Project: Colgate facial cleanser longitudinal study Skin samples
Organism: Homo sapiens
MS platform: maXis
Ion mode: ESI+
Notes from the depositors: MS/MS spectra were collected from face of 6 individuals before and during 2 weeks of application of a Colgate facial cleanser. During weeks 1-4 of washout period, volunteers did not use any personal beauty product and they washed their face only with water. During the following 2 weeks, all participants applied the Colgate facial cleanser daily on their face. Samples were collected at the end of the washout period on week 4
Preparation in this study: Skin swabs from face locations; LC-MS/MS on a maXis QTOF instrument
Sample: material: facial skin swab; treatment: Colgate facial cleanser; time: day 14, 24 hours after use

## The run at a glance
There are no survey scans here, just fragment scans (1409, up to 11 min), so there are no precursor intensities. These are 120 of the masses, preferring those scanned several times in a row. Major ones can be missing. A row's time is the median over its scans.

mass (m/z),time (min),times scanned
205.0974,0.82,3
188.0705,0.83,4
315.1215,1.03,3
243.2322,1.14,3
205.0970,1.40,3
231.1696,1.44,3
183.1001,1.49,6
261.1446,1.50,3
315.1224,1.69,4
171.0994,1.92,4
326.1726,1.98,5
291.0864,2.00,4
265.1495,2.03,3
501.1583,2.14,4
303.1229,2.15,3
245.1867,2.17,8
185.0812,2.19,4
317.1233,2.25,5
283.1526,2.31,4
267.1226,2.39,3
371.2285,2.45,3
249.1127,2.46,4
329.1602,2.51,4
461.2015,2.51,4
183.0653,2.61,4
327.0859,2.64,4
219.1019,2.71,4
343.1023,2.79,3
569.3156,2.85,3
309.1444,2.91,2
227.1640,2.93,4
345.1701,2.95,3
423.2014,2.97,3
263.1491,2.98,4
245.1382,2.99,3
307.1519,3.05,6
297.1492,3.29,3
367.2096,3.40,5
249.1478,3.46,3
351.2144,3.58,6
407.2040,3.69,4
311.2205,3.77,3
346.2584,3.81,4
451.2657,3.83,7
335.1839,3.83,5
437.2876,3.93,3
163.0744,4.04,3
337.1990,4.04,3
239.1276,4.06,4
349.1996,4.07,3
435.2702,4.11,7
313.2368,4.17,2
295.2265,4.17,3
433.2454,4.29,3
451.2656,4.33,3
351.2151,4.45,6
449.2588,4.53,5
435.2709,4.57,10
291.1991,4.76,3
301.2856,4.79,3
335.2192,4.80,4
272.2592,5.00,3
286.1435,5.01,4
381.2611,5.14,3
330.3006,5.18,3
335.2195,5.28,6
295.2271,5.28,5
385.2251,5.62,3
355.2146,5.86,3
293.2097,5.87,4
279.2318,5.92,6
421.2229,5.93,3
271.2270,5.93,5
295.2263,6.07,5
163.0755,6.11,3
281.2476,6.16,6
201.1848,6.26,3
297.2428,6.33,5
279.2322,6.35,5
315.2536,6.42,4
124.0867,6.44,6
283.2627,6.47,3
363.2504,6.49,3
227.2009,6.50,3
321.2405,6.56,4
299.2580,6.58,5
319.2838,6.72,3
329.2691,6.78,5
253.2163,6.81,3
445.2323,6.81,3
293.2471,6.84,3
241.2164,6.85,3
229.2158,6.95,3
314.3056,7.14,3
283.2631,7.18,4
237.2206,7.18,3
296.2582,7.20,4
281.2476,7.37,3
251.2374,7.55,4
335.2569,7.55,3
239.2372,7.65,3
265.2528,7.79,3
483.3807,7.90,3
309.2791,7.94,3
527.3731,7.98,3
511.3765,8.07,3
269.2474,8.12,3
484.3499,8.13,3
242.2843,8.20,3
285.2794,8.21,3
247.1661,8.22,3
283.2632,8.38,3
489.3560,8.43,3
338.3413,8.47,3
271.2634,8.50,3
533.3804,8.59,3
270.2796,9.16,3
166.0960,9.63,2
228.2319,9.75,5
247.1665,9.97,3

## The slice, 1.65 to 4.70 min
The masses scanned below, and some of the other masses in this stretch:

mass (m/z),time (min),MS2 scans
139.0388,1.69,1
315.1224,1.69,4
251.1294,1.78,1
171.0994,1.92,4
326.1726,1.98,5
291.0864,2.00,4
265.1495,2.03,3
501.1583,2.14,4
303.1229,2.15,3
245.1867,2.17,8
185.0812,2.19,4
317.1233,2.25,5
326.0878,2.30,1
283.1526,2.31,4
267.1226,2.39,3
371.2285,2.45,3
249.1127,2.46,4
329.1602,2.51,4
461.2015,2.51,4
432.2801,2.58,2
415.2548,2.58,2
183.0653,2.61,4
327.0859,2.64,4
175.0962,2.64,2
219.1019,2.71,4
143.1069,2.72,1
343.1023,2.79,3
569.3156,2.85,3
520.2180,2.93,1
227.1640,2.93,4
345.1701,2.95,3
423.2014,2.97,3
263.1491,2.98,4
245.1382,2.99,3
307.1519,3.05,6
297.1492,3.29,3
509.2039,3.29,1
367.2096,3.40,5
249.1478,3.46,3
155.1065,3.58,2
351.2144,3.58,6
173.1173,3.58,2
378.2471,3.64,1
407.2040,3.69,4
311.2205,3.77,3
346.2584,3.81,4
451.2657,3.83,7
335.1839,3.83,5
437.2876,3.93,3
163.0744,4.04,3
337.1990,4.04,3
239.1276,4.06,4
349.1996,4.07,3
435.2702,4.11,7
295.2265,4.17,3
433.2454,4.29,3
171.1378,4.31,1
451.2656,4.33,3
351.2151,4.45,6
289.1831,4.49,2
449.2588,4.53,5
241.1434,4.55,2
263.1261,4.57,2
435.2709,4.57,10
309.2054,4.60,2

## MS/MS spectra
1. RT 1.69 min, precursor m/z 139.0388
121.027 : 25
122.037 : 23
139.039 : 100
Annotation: Best ion formula, uncertain: C7H7O3+. A better scan would help confirm this.

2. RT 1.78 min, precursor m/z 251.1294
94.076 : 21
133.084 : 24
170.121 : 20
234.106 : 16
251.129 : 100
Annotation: Best ion formula, uncertain: C14H19O4+. A better scan would help confirm this.

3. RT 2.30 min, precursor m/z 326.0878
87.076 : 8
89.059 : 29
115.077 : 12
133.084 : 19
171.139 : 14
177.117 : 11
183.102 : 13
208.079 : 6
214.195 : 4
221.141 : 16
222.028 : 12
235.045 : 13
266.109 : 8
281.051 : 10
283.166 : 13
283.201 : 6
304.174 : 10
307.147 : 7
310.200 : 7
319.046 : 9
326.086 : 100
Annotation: Small ions: 115.077 C6H11O2+, 89.059 C4H9O2+.

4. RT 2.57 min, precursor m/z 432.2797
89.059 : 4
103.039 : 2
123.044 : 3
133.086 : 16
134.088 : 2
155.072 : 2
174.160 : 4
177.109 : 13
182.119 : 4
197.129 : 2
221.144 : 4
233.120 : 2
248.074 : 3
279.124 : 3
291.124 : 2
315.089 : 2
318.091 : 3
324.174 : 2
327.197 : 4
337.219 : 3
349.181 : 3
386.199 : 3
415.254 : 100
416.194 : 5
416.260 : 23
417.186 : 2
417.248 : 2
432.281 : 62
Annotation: The ion is C18H42NO10+. This ion alone may not settle the call.

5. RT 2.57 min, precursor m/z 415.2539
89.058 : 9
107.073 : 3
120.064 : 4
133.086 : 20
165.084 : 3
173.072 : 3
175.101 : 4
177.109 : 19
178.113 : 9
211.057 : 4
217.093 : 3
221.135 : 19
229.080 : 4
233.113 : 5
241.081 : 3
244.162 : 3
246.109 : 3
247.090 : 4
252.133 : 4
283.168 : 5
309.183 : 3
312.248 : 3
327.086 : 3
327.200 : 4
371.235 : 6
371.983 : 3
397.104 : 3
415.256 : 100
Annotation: Fragment formulas: 327.200 C14H31O8+, 133.086 C6H13O3+. [M+H]+ of C18H38O10, probably Nonaethylene glycol, OCCOCCOCCOCCOCCOCCOCCOCCOCCO.

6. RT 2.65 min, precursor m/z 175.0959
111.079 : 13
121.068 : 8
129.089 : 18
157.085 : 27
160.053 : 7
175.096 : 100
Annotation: Fragment formulas: 157.085 C8H13O3+, 111.079 C7H11O+. Ion C8H15O4+, likely [M+H]+ of C8H14O4; structure open.
Structure candidates for C8H14O4 [M+H]+, most likely first: 1,2-dihydroxy-6-methylheptane-3,4-dione, CC(C)CC(=O)C(=O)C(O)CO: 7%; Suberic acid, O=C(O)CCCCCCC(=O)O: 3%; none of these: 90%

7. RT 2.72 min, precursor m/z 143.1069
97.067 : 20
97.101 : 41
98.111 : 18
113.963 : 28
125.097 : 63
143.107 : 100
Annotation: Assigned product ions: 125.097 C8H13O+, 97.101 C7H13+. Ion C8H15O2+, likely [M+H]+ of C8H14O2; structure open.
Structure candidates for C8H14O2 [M+H]+, most likely first: CCCC1CCCC(=O)O1: 11%; ethyl 2-hexenoate, CCCC=CC(=O)OCC: 7%; Cyclohexyl acetate, CC(=O)OC1CCCCC1: 7%; gamma-Octanolactone, CCCCC1CCC(=O)O1: 3%; none of these: 72%

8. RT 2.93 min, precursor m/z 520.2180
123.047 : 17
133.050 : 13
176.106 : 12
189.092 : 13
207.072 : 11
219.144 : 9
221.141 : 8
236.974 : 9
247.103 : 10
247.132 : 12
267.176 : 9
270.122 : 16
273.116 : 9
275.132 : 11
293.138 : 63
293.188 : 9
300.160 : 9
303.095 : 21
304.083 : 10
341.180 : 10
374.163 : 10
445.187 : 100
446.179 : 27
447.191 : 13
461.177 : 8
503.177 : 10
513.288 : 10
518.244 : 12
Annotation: Mass differences fit C2H5NO2 to 445.187, C6H10O4 to 374.163.

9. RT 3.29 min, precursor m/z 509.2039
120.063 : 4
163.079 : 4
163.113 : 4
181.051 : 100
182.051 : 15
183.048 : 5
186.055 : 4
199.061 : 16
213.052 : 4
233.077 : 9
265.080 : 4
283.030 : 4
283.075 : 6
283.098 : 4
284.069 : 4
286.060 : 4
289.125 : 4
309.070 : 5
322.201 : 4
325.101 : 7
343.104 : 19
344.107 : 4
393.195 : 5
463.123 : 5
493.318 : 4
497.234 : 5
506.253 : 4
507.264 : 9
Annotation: Best ion formula, uncertain: C25H33O11+. A better scan would help confirm this.

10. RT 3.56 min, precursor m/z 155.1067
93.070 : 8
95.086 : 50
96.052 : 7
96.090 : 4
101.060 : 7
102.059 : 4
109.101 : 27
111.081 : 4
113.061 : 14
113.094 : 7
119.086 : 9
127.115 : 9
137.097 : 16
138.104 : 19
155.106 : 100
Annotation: Fragments: 137.097 C9H13O+, 109.101 C8H13+, 95.086 C7H11+. The ion is C9H15O2+.

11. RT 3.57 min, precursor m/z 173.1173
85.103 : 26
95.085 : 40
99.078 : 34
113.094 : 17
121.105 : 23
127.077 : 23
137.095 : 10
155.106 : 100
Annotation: Fragments: 155.106 C9H15O2+, 137.095 C9H13O+, 95.085 C7H11+. Ion C9H17O3+, likely [M+H]+ of C9H16O3; structure open.
Structure candidates for C9H16O3 [M+H]+, most likely first: CCCC1CCC(CC(=O)O)O1 (in silico): 5%; 3-oxo-nonanoic acid, CCCCCCC(=O)CC(=O)O: 5%; 7-methyl-3-oxooctanoic acid, CC(C)CCCC(=O)CC(=O)O: 4%; none of these: 86%

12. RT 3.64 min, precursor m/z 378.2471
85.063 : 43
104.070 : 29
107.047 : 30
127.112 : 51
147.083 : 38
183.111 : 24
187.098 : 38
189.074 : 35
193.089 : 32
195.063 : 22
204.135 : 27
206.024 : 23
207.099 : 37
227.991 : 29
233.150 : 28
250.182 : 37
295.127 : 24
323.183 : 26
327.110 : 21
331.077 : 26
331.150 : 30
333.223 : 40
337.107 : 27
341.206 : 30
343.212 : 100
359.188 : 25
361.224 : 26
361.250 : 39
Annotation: Mass differences fit H2O + NH3 to 343.212. Tentative formulas, best first: C18H36NO7+ 0.55. Assuming C18H36NO7+: assigned product ions: 343.212 C18H31O6+, 127.112 C8H15O+, 85.063 C5H9O+.

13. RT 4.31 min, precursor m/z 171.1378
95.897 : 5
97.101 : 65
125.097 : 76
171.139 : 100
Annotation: Assigned ions: 125.097 C8H13O+, 97.101 C7H13+. Ion C10H19O2+, likely [M+H]+ of C10H18O2; structure open.

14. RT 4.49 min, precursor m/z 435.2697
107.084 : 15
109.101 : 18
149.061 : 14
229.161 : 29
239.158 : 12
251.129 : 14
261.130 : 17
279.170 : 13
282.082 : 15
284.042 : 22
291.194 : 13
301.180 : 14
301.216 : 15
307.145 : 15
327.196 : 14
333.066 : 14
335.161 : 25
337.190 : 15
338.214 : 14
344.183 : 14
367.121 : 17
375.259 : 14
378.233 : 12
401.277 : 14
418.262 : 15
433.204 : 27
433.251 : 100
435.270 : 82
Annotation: Best ion formula, uncertain: C25H39O6+. A better scan would help confirm this. Much of the strong signal is not assigned to this ion.

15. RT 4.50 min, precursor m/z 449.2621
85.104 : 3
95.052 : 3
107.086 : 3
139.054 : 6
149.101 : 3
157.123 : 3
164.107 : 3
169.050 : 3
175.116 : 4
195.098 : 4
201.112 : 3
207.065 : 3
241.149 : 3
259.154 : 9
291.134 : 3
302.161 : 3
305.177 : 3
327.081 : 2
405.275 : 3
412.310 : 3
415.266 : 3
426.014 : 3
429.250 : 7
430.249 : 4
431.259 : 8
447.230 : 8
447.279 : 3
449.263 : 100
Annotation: Mass differences fit CO2 to 405.275. Small ions: 107.086 C8H11+.

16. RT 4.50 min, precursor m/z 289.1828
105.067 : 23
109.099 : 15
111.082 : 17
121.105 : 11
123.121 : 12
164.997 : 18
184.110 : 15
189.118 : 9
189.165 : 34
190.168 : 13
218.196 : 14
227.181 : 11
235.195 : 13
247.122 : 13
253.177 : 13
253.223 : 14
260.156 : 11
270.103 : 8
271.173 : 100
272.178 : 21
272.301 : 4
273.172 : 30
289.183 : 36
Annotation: Mass differences fit H2O to 271.173. Best ion formula, uncertain: C15H29O3S+. A better scan would help confirm this.

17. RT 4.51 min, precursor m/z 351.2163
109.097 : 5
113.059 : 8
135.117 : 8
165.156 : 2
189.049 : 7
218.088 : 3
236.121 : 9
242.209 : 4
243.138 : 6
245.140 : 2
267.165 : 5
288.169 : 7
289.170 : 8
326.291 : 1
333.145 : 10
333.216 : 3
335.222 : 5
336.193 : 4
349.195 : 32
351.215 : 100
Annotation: Best ion formula, uncertain: C20H31O5+. A better scan would help confirm this.

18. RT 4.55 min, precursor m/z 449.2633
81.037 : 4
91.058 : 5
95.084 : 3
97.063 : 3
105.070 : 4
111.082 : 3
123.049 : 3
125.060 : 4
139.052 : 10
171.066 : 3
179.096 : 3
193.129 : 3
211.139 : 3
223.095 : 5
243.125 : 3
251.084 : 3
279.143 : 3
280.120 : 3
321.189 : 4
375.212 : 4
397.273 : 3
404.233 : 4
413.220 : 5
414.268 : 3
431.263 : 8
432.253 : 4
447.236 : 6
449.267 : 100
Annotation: Small ions: 105.070 C8H9+.

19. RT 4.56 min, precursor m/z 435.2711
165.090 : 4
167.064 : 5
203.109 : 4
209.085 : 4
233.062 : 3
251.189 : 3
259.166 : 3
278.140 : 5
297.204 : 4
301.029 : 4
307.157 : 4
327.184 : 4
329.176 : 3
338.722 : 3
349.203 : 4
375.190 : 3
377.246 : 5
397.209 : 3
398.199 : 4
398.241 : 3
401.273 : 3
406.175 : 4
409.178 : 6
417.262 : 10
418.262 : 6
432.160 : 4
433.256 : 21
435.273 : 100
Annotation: Mass differences fit H2O to 417.262. Best ion formula, uncertain: C25H39O6+. A better scan would help confirm this.

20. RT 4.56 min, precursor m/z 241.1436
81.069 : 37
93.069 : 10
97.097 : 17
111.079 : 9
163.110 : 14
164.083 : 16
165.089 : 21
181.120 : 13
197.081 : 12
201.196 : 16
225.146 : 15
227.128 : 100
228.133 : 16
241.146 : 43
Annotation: Best ion formula, uncertain: C13H21O4+. A better scan would help confirm this.
Structure candidates for C13H20O4 [M+H]+, most likely first: dimethyl (E)-5-prop-1-en-2-yloct-3-enedioate, C=C(C)C(C=CCC(=O)OC)CCC(=O)OC: 10%; none of these: 90%

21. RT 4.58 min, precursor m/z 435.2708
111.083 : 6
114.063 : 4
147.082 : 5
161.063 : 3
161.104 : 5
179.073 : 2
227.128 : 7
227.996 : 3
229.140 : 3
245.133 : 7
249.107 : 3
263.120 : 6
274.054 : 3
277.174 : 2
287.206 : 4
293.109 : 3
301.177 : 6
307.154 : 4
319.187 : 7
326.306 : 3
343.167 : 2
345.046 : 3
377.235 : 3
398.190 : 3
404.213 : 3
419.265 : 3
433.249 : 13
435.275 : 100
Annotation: Best ion formula, uncertain: C25H39O6+. A better scan would help confirm this.

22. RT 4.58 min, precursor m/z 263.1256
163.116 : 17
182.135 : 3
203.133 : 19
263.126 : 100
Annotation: Best ion formula, uncertain: C13H20NaO4+. A better scan would help confirm this.

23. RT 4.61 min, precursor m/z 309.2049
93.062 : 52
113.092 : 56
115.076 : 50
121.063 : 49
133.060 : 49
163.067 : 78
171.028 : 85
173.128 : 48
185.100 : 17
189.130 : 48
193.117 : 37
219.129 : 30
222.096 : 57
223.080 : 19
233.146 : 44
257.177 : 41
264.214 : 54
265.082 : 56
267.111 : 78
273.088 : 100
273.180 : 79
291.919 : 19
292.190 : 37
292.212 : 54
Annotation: Best ion formula, uncertain: C18H29O4+. A better scan would help confirm this.

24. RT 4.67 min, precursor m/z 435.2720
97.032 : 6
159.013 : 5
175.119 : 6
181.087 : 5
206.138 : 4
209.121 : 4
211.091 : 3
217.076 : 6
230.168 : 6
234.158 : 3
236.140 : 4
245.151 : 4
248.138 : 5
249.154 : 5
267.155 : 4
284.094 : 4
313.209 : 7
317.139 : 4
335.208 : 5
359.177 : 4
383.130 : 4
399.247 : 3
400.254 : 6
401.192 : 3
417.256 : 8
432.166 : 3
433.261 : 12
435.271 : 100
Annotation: Best ion formula, uncertain: C25H39O6+. A better scan would help confirm this.

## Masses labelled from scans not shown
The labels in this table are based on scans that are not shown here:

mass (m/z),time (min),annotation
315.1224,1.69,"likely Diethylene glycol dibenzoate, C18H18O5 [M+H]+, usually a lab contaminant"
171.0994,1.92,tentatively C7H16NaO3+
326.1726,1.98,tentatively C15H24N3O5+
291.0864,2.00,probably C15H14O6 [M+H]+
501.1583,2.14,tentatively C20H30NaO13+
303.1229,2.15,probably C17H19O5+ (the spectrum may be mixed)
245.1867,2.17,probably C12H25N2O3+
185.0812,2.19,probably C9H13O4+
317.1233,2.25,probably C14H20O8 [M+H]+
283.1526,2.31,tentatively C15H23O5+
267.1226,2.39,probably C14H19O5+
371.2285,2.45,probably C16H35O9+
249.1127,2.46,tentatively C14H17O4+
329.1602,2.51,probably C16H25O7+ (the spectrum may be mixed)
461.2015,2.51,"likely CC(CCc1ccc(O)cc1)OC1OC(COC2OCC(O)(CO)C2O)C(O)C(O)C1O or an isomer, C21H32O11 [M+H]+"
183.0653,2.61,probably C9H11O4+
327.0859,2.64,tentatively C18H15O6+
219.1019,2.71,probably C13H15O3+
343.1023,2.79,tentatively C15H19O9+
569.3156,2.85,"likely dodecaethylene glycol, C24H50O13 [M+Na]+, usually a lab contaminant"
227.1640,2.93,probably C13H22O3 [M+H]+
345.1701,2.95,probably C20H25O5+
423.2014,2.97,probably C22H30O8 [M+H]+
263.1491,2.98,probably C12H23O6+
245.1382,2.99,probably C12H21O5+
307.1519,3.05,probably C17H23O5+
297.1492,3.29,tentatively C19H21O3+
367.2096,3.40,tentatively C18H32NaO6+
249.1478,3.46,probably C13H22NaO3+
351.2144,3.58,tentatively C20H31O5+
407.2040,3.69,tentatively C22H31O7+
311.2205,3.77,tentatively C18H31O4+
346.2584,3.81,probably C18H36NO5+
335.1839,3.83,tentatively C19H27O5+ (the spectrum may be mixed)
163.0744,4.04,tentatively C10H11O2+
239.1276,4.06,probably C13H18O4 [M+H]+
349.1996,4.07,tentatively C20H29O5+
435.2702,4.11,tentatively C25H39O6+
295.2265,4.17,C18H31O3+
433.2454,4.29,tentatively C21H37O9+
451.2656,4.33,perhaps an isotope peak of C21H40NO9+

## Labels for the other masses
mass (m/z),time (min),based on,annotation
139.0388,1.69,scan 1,tentatively C7H7O3+
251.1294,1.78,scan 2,tentatively C14H19O4+
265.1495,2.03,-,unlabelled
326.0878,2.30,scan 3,unlabelled
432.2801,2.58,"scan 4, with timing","probably [M+NH4]+ of the molecule that gives 415.2548 (likely Nonaethylene glycol), usually a lab contaminant"
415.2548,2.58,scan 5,"likely Nonaethylene glycol, C18H38O10 [M+H]+, usually a lab contaminant"
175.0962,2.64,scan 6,probably C8H14O4 [M+H]+
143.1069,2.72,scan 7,probably C8H14O2 [M+H]+
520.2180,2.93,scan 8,unlabelled
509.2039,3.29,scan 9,tentatively C25H33O11+
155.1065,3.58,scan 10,C9H15O2+
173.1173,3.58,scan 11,probably C9H16O3 [M+H]+
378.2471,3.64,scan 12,unlabelled
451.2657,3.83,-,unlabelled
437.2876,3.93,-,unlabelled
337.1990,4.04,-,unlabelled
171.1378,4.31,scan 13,probably C10H18O2 [M+H]+
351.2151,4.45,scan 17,tentatively C20H31O5+
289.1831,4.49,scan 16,tentatively C15H29O3S+
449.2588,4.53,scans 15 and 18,unlabelled
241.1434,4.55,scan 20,tentatively C13H21O4+
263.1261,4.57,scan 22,tentatively C13H20NaO4+
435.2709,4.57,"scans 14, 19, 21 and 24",tentatively C25H39O6+ (the spectrum may be mixed)
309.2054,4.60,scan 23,tentatively C18H29O4+

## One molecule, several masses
- At 2.58 min, 2 masses probably come from one molecule, likely Nonaethylene glycol (C18H38O10), usually a lab contaminant: 415.2548 [M+H]+ and 432.2801 [M+NH4]+.